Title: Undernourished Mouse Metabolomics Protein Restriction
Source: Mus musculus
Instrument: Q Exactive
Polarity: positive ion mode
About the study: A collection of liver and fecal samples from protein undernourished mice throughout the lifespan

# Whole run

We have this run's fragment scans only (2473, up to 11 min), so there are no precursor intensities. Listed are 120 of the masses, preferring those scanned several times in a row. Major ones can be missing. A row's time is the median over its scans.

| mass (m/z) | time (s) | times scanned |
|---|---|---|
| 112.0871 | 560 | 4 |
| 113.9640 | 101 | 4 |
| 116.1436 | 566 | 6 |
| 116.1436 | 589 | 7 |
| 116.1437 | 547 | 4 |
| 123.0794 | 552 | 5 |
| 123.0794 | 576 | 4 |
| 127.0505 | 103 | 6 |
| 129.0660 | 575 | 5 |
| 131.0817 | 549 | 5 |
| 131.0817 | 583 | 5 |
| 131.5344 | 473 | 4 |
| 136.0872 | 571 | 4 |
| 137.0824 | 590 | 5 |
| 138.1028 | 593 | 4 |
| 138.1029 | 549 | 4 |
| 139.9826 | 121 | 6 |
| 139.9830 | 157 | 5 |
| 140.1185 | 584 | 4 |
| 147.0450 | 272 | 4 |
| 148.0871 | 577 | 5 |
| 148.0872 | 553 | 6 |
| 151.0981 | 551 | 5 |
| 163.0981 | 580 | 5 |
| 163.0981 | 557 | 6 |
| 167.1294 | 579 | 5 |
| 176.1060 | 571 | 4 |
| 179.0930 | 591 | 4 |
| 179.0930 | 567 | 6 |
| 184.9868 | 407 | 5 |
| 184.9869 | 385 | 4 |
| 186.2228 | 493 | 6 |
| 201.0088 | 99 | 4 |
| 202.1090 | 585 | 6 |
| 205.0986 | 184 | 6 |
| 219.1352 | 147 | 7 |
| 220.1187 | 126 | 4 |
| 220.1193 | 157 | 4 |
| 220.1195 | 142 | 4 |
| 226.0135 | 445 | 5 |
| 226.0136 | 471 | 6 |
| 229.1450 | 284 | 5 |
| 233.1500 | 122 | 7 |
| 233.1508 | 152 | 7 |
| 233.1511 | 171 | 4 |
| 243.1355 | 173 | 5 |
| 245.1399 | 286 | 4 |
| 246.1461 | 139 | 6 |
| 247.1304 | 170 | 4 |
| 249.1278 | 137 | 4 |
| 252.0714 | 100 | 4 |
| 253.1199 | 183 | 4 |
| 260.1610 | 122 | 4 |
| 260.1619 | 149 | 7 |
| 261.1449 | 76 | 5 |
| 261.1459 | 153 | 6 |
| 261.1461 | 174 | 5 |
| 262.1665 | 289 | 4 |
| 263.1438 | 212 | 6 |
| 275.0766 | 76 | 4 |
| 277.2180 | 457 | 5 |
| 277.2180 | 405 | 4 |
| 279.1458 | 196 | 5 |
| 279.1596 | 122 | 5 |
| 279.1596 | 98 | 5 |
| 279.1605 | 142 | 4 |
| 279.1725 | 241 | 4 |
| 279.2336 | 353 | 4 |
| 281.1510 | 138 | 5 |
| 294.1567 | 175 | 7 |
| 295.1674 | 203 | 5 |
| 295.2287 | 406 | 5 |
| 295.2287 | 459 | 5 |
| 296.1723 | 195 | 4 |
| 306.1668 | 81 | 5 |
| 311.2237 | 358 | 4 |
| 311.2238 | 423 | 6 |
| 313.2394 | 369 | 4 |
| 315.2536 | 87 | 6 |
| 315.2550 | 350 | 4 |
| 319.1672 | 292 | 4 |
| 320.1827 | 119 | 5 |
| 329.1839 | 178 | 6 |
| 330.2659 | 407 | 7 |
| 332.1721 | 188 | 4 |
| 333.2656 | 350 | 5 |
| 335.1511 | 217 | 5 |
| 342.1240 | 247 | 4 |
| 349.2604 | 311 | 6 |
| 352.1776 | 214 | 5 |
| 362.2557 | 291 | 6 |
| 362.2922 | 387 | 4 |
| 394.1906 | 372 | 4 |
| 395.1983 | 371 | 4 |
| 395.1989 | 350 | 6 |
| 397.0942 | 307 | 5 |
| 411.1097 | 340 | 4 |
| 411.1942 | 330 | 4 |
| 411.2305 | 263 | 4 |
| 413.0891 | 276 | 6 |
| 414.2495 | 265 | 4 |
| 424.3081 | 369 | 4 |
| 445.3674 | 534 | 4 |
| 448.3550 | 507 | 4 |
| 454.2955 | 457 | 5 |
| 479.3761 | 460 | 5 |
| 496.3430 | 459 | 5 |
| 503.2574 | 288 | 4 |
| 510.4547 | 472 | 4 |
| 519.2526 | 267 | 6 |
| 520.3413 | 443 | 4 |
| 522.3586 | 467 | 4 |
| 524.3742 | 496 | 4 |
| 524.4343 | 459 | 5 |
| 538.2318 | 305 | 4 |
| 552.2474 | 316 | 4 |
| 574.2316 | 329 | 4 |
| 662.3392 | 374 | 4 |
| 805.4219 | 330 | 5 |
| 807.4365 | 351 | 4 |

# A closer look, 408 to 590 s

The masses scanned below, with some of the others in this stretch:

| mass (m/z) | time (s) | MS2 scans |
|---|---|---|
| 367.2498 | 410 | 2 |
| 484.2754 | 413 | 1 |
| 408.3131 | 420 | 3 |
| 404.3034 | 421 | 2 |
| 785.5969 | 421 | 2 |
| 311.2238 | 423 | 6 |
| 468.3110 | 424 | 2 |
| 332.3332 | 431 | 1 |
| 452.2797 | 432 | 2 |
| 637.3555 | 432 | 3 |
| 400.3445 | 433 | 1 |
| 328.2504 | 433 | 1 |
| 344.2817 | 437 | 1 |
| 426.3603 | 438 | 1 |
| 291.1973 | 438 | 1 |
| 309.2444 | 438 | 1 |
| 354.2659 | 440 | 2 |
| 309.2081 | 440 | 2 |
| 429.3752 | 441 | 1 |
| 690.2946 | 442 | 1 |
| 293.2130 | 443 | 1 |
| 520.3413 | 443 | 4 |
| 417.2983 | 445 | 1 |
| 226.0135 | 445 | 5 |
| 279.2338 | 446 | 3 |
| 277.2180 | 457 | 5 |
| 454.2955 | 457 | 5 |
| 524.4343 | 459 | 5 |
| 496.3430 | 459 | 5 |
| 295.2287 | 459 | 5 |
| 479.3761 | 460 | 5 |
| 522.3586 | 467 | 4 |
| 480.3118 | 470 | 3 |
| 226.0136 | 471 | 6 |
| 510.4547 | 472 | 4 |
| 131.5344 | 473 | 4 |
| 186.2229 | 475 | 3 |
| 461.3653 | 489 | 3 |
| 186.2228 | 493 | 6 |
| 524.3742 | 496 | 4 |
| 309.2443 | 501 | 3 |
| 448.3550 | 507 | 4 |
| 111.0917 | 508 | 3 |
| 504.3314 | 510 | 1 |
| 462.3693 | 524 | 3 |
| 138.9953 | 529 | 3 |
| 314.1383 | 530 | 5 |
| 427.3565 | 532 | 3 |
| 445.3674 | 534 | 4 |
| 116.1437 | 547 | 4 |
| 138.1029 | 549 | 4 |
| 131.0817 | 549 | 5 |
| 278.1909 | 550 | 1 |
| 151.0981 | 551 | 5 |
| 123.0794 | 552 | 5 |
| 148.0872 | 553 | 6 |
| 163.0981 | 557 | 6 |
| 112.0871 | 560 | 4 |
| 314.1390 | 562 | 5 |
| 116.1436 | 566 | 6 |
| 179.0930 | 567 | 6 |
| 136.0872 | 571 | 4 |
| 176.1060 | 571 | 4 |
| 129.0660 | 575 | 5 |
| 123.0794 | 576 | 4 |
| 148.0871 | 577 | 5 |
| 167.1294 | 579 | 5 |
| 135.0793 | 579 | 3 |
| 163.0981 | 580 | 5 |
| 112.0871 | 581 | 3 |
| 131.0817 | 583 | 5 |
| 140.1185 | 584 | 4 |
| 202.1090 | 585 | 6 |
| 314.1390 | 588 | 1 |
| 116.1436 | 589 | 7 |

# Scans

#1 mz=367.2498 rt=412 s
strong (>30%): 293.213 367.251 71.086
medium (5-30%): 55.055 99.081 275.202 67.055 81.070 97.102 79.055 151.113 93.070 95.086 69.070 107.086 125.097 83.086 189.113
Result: The ion is C21H35O5+.
Annotated peaks:
55.055: C4H7+
67.055: C5H7+
69.070: C5H9+
71.086: C5H11+
79.055: C6H7+
81.070: C6H9+
83.086: C6H11+
93.070: C7H9+
95.086: C7H11+
97.102: C7H13+
99.081: C6H11O+
107.086: C8H11+
125.097: C8H13O+
151.113: C10H15O+
189.113: C9H17O4+
275.202: C18H27O2+ (loss of C3H8O3)
293.213: C18H29O3+ (loss of C3H6O2)
367.251: C21H35O5+ (precursor)

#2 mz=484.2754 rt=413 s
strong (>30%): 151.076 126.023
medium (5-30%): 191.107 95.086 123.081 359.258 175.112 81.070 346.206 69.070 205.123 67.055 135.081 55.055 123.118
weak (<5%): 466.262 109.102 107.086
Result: Likely formula C25H41NO6S ([M+H]+, ion C25H42NO6S+).
Ranked candidates for C25H41NO6S [M+H]+:
Cc1c(O)cc2c(c1C)OC(C)(CCCC(C)CCCC(C)C(=O)NCCS(=O)(=O)O)CC2 (in silico) 20%
not listed 80%
Annotated peaks:
55.055: C4H7+
67.055: C5H7+
69.070: C5H9+
81.070: C6H9+
95.086: C7H11+
123.081: C8H11O+
123.118: C9H15+
126.023: C2H8NO3S+
135.081: C9H11O+
151.076: C9H11O2+
175.112: C12H15O+
191.107: C12H15O2+
205.123: C13H17O2+
346.206: C17H32NO4S+

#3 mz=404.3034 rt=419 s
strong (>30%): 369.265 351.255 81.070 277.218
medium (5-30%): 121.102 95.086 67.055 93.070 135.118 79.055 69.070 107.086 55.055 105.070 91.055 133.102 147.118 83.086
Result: Likely formula C21H38O6 ([M+NH4]+, ion C21H42NO6+).
Annotated peaks:
55.055: C4H7+
67.055: C5H7+
69.070: C5H9+
79.055: C6H7+
81.070: C6H9+
83.086: C6H11+
91.055: C7H7+
93.070: C7H9+
95.086: C7H11+
105.070: C8H9+
107.086: C8H11+
121.102: C9H13+
133.102: C10H13+
135.118: C10H15+
147.118: C11H15+
277.218: C18H29O2+
351.255: C21H35O4+ (loss of 2 H2O + NH3)
369.265: C21H37O5+ (loss of H2O + NH3)

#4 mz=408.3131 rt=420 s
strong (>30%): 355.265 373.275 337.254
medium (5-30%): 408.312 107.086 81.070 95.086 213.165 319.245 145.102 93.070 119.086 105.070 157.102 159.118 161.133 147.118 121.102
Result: The ion is C24H42NO4+.
Ranked candidates for C24H38O4 [M+NH4]+:
Apocholic acid, CC(CCC(=O)O)C1CCC2=C3CCC4CC(O)CCC4(C)C3CC(O)C21C 37%
7alpha-hydroxy-3-oxo-5beta-cholan-24-oate, CC(CCC(=O)O)C1CCC2C3C(O)CC4CC(=O)CCC4(C)C3CCC12C 7%
not listed 56%
Annotated peaks:
81.070: C6H9+
93.070: C7H9+
95.086: C7H11+
105.070: C8H9+
107.086: C8H11+
119.086: C9H11+
121.102: C9H13+
145.102: C11H13+
147.118: C11H15+
157.102: C12H13+
159.118: C12H15+
161.133: C12H17+
213.165: C16H21+
319.245: C24H31+
337.254: C24H33O+
355.265: C24H35O2+ (loss of 2 H2O + NH3)
373.275: C24H37O3+ (loss of H2O + NH3)
408.312: C24H42NO4+ (precursor)

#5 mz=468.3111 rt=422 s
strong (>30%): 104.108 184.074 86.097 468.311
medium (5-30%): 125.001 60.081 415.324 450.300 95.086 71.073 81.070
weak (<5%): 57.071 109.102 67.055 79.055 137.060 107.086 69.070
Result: Level 3: LPC 14:0 | C22H46NO7P | [M+H]+.
Annotated peaks:
57.071: C4H9+
60.081: C3H10N+
81.070: C6H9+
86.097: C5H12N+
95.086: C7H11+
104.108: C5H14NO+
109.102: C8H13+
125.001: C2H6O4P+
184.074: C5H15NO4P+
450.300: C22H45NO6P+ (loss of H2O)
468.311: C22H47NO7P+ (precursor)

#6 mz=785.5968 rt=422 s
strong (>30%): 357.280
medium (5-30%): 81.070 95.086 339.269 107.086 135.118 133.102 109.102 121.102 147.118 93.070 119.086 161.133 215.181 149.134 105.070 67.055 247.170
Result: The ion is C48H81O8+.
Annotated peaks:
67.055: C5H7+
81.070: C6H9+
93.070: C7H9+
95.086: C7H11+
105.070: C8H9+
107.086: C8H11+
109.102: C8H13+
119.086: C9H11+
121.102: C9H13+
133.102: C10H13+
135.118: C10H15+
147.118: C11H15+
149.134: C11H17+
161.133: C12H17+
215.181: C16H23+
247.170: C16H23O2+
339.269: C24H35O+
357.280: C24H37O2+

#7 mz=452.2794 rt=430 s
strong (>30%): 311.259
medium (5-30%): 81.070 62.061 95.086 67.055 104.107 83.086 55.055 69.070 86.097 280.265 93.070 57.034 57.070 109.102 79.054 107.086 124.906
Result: lysophosphatidylethanolamine; LPE 16:1; C21H42NO7P; [M+H]+.
Annotated peaks:
55.055: C4H7+
57.034: C3H5O+
57.070: C4H9+
62.061: C2H8NO+
67.055: C5H7+
69.070: C5H9+
79.054: C6H7+
81.070: C6H9+
83.086: C6H11+
93.070: C7H9+
95.086: C7H11+
107.086: C8H11+
109.102: C8H13+
280.265: C18H34NO+
311.259: C19H35O3+

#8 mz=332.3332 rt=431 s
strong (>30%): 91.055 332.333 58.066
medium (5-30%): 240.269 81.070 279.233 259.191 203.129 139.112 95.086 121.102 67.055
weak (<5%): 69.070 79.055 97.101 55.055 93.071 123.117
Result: Benzyl-dimethyl-tetradecylammonium, CCCCCCCCCCCCCC[N+](C)(C)Cc1ccccc1 or a close isomer (C23H42N, [M]+).
Annotated peaks:
58.066: C3H8N+
67.055: C5H7+
69.070: C5H9+
79.055: C6H7+
81.070: C6H9+
91.055: C7H7+
95.086: C7H11+
97.101: C7H13+
121.102: C9H13+
240.269: C16H34N+ (loss of C7H8)
332.333: C23H42N+ (precursor)

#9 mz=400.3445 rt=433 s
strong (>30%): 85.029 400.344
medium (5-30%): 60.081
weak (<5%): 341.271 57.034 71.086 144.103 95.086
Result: The ion is C23H46NO4+. Class: Fatty Acyls.
Annotated peaks:
60.081: C3H10N+
85.029: C4H5O2+
400.344: C23H46NO4+ (precursor)

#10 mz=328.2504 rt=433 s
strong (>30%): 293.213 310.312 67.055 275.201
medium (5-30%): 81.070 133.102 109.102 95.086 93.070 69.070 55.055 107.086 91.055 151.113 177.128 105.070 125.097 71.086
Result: Likely formula C18H30O4 ([M+NH4]+, ion C18H34NO4+).
Annotated peaks:
55.055: C4H7+
67.055: C5H7+
69.070: C5H9+
71.086: C5H11+
81.070: C6H9+
91.055: C7H7+
93.070: C7H9+
95.086: C7H11+
105.070: C8H9+
107.086: C8H11+
109.102: C8H13+
125.097: C8H13O+
133.102: C10H13+
151.113: C10H15O+
177.128: C12H17O+
275.201: C18H27O2+ (loss of 2 H2O + NH3)
293.213: C18H29O3+ (loss of H2O + NH3)

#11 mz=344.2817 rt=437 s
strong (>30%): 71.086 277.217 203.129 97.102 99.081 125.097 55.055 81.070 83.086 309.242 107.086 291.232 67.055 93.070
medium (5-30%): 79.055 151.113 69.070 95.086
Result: The ion is C19H38NO4+.
Annotated peaks:
55.055: C4H7+
67.055: C5H7+
69.070: C5H9+
71.086: C5H11+
79.055: C6H7+
81.070: C6H9+
83.086: C6H11+
93.070: C7H9+
95.086: C7H11+
97.102: C7H13+
99.081: C6H11O+
107.086: C8H11+
125.097: C8H13O+
151.113: C10H15O+
203.129: C10H19O4+
277.217: C18H29O2+
291.232: C19H31O2+ (loss of 2 H2O + NH3)

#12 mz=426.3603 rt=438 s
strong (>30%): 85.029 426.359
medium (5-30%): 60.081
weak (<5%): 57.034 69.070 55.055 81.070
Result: The ion is C25H48NO4+.
Annotated peaks:
60.081: C3H10N+
85.029: C4H5O2+
426.359: C25H48NO4+ (precursor)

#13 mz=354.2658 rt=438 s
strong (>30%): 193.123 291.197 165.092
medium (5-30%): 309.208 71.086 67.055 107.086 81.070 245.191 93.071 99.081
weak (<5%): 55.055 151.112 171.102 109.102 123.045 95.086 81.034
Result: The ion is C20H36NO4+.
Annotated peaks:
55.055: C4H7+
67.055: C5H7+
71.086: C5H11+
81.070: C6H9+
93.071: C7H9+
99.081: C6H11O+
107.086: C8H11+
151.112: C10H15O+
165.092: C10H13O2+
171.102: C9H15O3+
193.123: C12H17O2+
245.191: C17H25O+
291.197: C18H27O3+
309.208: C18H29O4+ (loss of C2H7N)

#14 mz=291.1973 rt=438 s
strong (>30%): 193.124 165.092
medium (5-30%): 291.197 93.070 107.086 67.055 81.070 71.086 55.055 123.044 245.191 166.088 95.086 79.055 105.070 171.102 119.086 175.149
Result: The ion is C18H27O3+.
Annotated peaks:
55.055: C4H7+
67.055: C5H7+
71.086: C5H11+
79.055: C6H7+
81.070: C6H9+
93.070: C7H9+
95.086: C7H11+
105.070: C8H9+
107.086: C8H11+
119.086: C9H11+
123.044: C7H7O2+
165.092: C10H13O2+
171.102: C9H15O3+
175.149: C13H19+
193.124: C12H17O2+ (loss of C6H10O)
245.191: C17H25O+ (loss of CH2O2)
291.197: C18H27O3+ (precursor)

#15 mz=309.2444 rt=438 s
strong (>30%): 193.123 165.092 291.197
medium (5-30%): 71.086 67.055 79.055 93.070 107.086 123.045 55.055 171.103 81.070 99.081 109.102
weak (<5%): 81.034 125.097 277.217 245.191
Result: The ion is C19H33O3+.
Annotated peaks:
55.055: C4H7+
67.055: C5H7+
71.086: C5H11+
79.055: C6H7+
81.034: C5H5O+
81.070: C6H9+
93.070: C7H9+
99.081: C6H11O+
107.086: C8H11+
109.102: C8H13+
123.045: C7H7O2+
125.097: C8H13O+
165.092: C10H13O2+
171.103: C9H15O3+
193.123: C12H17O2+
245.191: C17H25O+
277.217: C18H29O2+ (loss of CH4O)

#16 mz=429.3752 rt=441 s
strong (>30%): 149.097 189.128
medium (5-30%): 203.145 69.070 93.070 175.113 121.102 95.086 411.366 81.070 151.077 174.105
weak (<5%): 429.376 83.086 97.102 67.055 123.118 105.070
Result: The ion is C29H49O2+.
Annotated peaks:
69.070: C5H9+
81.070: C6H9+
83.086: C6H11+
93.070: C7H9+
95.086: C7H11+
121.102: C9H13+
149.097: C10H13O+
151.077: C9H11O2+
175.113: C12H15O+
189.128: C13H17O+
203.145: C14H19O+
411.366: C29H47O+ (loss of H2O)
429.376: C29H49O2+ (precursor)

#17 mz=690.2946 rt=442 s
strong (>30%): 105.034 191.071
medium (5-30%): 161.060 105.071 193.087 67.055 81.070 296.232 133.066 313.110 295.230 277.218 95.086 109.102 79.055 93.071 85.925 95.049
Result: Fragments with one fitting formula: 109.102 C8H13+, 105.071 C8H9+, 95.086 C7H11+, 95.049 C6H7O+, 93.071 C7H9+, 81.070 C6H9+, 79.055 C6H7+, 67.055 C5H7+. Candidate ion formulas, none certain: C38H44NO11+, score 0.39.

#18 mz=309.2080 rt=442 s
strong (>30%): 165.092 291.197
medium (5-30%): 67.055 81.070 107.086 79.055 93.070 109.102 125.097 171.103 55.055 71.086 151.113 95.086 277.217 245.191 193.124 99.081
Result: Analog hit: FA 18:4;O | [M+H]+ | delta +15.9949 | +O. Ion C18H29O4+, neutral C18H28O4. Treat the relationship as a lead only.
Annotated peaks:
55.055: C4H7+
67.055: C5H7+
79.055: C6H7+
81.070: C6H9+
93.070: C7H9+
95.086: C7H11+
99.081: C6H11O+
107.086: C8H11+
109.102: C8H13+
125.097: C8H13O+
151.113: C10H15O+
165.092: C10H13O2+
171.103: C9H15O3+
193.124: C12H17O2+
245.191: C17H25O+ (loss of CH2O2 + H2O)
291.197: C18H27O3+ (loss of H2O)

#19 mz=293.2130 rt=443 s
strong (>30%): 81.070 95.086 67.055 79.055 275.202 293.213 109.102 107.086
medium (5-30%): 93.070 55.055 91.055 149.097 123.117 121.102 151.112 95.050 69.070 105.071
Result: The ion is C18H29O3+.
Annotated peaks:
55.055: C4H7+
67.055: C5H7+
69.070: C5H9+
79.055: C6H7+
81.070: C6H9+
91.055: C7H7+
93.070: C7H9+
95.050: C6H7O+
95.086: C7H11+
105.071: C8H9+
107.086: C8H11+
109.102: C8H13+
121.102: C9H13+
123.117: C9H15+
149.097: C10H13O+
151.112: C10H15O+
275.202: C18H27O2+ (loss of H2O)
293.213: C18H29O3+ (precursor)

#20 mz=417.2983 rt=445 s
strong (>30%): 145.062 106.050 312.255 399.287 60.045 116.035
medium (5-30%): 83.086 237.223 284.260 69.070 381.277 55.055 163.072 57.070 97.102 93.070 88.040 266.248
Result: Likely formula C21H40N2O6 ([M+H]+, ion C21H41N2O6+).
Ranked candidates for C21H40N2O6 [M+H]+:
CCCCCCCCCCCCCC(O)CC(=O)NCC(=O)NC(CO)C(=O)O (in silico) 15%
CC(C)CCCCCCCCCCC(O)CC(=O)NCC(=O)NC(CO)C(=O)O (in silico) 6%
not listed 79%
Annotated peaks:
55.055: C4H7+
57.070: C4H9+
60.045: C2H6NO+
69.070: C5H9+
83.086: C6H11+
88.040: C3H6NO2+
93.070: C7H9+
97.102: C7H13+
106.050: C3H8NO3+
116.035: C4H6NO3+
145.062: C5H9N2O3+
163.072: C5H11N2O4+
237.223: C16H29O+
266.248: C17H32NO+
284.260: C17H34NO2+
312.255: C18H34NO3+
381.277: C21H37N2O4+ (loss of 2 H2O)
399.287: C21H39N2O5+ (loss of H2O)

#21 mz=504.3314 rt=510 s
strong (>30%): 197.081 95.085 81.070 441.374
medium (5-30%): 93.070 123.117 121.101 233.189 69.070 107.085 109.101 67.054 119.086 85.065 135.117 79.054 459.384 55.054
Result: Fragments with one fitting formula: 119.086 C9H11+, 109.101 C8H13+, 107.085 C8H11+, 95.085 C7H11+, 93.070 C7H9+, 81.070 C6H9+, 79.054 C6H7+, 69.070 C5H9+, 67.054 C5H7+, 55.054 C4H7+. Candidate ion formulas, none certain: C24H46N3O8+, score 0.09.

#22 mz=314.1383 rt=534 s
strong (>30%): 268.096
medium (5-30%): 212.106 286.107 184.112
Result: Neutral losses: C2H4 to 286.107, C2H6O to 268.096. Candidate ion formulas, none certain: C11H25NO7P+, score 0.50; C16H21NNaO4+, score 0.08.

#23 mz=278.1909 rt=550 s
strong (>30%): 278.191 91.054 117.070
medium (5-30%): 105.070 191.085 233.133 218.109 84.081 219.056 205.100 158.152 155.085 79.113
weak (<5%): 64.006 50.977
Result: Best ion formula, uncertain: C20H24N+. A better scan would help confirm this.
Annotated peaks:
84.081: C5H10N+
91.054: C7H7+
105.070: C8H9+
117.070: C9H9+
278.191: C20H24N+ (precursor)

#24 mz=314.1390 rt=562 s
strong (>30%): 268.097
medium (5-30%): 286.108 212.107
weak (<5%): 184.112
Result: Neutral losses: C2H4 to 286.108, C2H6O to 268.097.

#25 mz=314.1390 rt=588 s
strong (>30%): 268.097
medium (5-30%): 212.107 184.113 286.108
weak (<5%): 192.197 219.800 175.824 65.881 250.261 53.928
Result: Neutral losses: C2H4 to 286.108, C2H6O to 268.097.

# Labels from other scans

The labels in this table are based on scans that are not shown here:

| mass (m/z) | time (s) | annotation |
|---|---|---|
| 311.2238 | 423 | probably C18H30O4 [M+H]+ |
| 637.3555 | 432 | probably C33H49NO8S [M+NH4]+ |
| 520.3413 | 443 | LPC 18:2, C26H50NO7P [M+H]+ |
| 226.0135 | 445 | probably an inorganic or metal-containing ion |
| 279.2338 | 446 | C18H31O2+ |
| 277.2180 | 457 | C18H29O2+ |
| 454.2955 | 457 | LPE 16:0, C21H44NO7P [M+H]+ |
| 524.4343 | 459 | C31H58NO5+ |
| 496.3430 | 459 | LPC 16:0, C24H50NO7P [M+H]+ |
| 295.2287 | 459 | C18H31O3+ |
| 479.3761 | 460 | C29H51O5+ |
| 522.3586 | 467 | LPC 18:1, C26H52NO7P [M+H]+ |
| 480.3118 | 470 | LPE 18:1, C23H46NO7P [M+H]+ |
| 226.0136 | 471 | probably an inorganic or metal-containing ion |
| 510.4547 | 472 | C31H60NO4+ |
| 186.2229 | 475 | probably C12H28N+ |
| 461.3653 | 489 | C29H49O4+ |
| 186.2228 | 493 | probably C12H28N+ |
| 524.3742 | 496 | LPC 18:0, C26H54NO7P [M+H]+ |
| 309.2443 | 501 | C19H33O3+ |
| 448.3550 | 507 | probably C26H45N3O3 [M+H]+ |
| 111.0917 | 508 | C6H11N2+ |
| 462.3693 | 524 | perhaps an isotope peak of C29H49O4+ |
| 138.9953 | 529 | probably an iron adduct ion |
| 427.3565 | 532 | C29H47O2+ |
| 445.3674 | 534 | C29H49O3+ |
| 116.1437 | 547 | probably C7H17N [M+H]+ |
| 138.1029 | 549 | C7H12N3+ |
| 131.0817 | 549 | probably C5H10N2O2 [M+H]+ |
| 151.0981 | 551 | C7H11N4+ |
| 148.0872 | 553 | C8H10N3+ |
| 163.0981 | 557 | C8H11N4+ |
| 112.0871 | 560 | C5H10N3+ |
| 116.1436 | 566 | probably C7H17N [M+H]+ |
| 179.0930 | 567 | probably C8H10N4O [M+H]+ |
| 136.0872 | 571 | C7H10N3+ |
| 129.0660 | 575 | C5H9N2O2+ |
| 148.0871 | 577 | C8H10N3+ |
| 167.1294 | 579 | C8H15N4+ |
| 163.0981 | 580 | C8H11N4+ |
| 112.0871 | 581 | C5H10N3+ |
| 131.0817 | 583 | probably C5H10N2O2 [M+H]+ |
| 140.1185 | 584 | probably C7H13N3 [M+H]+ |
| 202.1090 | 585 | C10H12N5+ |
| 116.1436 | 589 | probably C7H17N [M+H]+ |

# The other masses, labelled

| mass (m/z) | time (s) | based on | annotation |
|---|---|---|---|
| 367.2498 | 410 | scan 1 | C21H35O5+ |
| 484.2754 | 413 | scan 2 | probably C25H41NO6S [M+H]+ |
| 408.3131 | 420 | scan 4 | C24H42NO4+ |
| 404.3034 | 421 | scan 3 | probably C21H38O6 [M+NH4]+ |
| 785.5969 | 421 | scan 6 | C48H81O8+ |
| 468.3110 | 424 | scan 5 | LPC 14:0, C22H46NO7P [M+H]+ |
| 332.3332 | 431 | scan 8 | Benzyl-dimethyl-tetradecylammonium or an isomer, C23H42N [M]+, usually a lab contaminant |
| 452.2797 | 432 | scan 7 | LPE 16:1, C21H42NO7P [M+H]+ |
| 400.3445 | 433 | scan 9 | C23H46NO4+ |
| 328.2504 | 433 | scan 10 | probably C18H30O4 [M+NH4]+ |
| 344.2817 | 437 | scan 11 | C19H38NO4+ |
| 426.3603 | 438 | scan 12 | C25H48NO4+ |
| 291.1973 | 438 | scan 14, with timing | probably [M+H-H2O]+ of the molecule that gives 309.2081 (C18H28O4) |
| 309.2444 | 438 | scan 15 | C19H33O3+ |
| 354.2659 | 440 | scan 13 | C20H36NO4+ |
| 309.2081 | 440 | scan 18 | probably C18H28O4 [M+H]+ |
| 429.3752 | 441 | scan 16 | C29H49O2+ |
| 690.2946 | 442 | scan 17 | unknown |
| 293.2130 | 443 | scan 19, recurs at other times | C18H29O3+ (perhaps background, or a peak's tail) |
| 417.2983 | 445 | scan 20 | probably C21H40N2O6 [M+H]+ |
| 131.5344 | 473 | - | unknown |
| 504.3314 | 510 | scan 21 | unknown |
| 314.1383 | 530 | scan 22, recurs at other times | unknown (perhaps background, or a peak's tail) |
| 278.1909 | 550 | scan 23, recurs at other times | tentatively C20H24N+ (perhaps background, or a peak's tail) |
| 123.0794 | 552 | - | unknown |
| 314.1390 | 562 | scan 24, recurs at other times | unknown (perhaps background, or a peak's tail) |
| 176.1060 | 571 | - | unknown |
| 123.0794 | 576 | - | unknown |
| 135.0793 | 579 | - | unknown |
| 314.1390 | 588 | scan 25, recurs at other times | unknown (perhaps background, or a peak's tail) |

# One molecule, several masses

- At 440 s, 2 masses probably come from one molecule, C18H28O4: 309.2081 [M+H]+ and 291.1973 [M+H-H2O]+.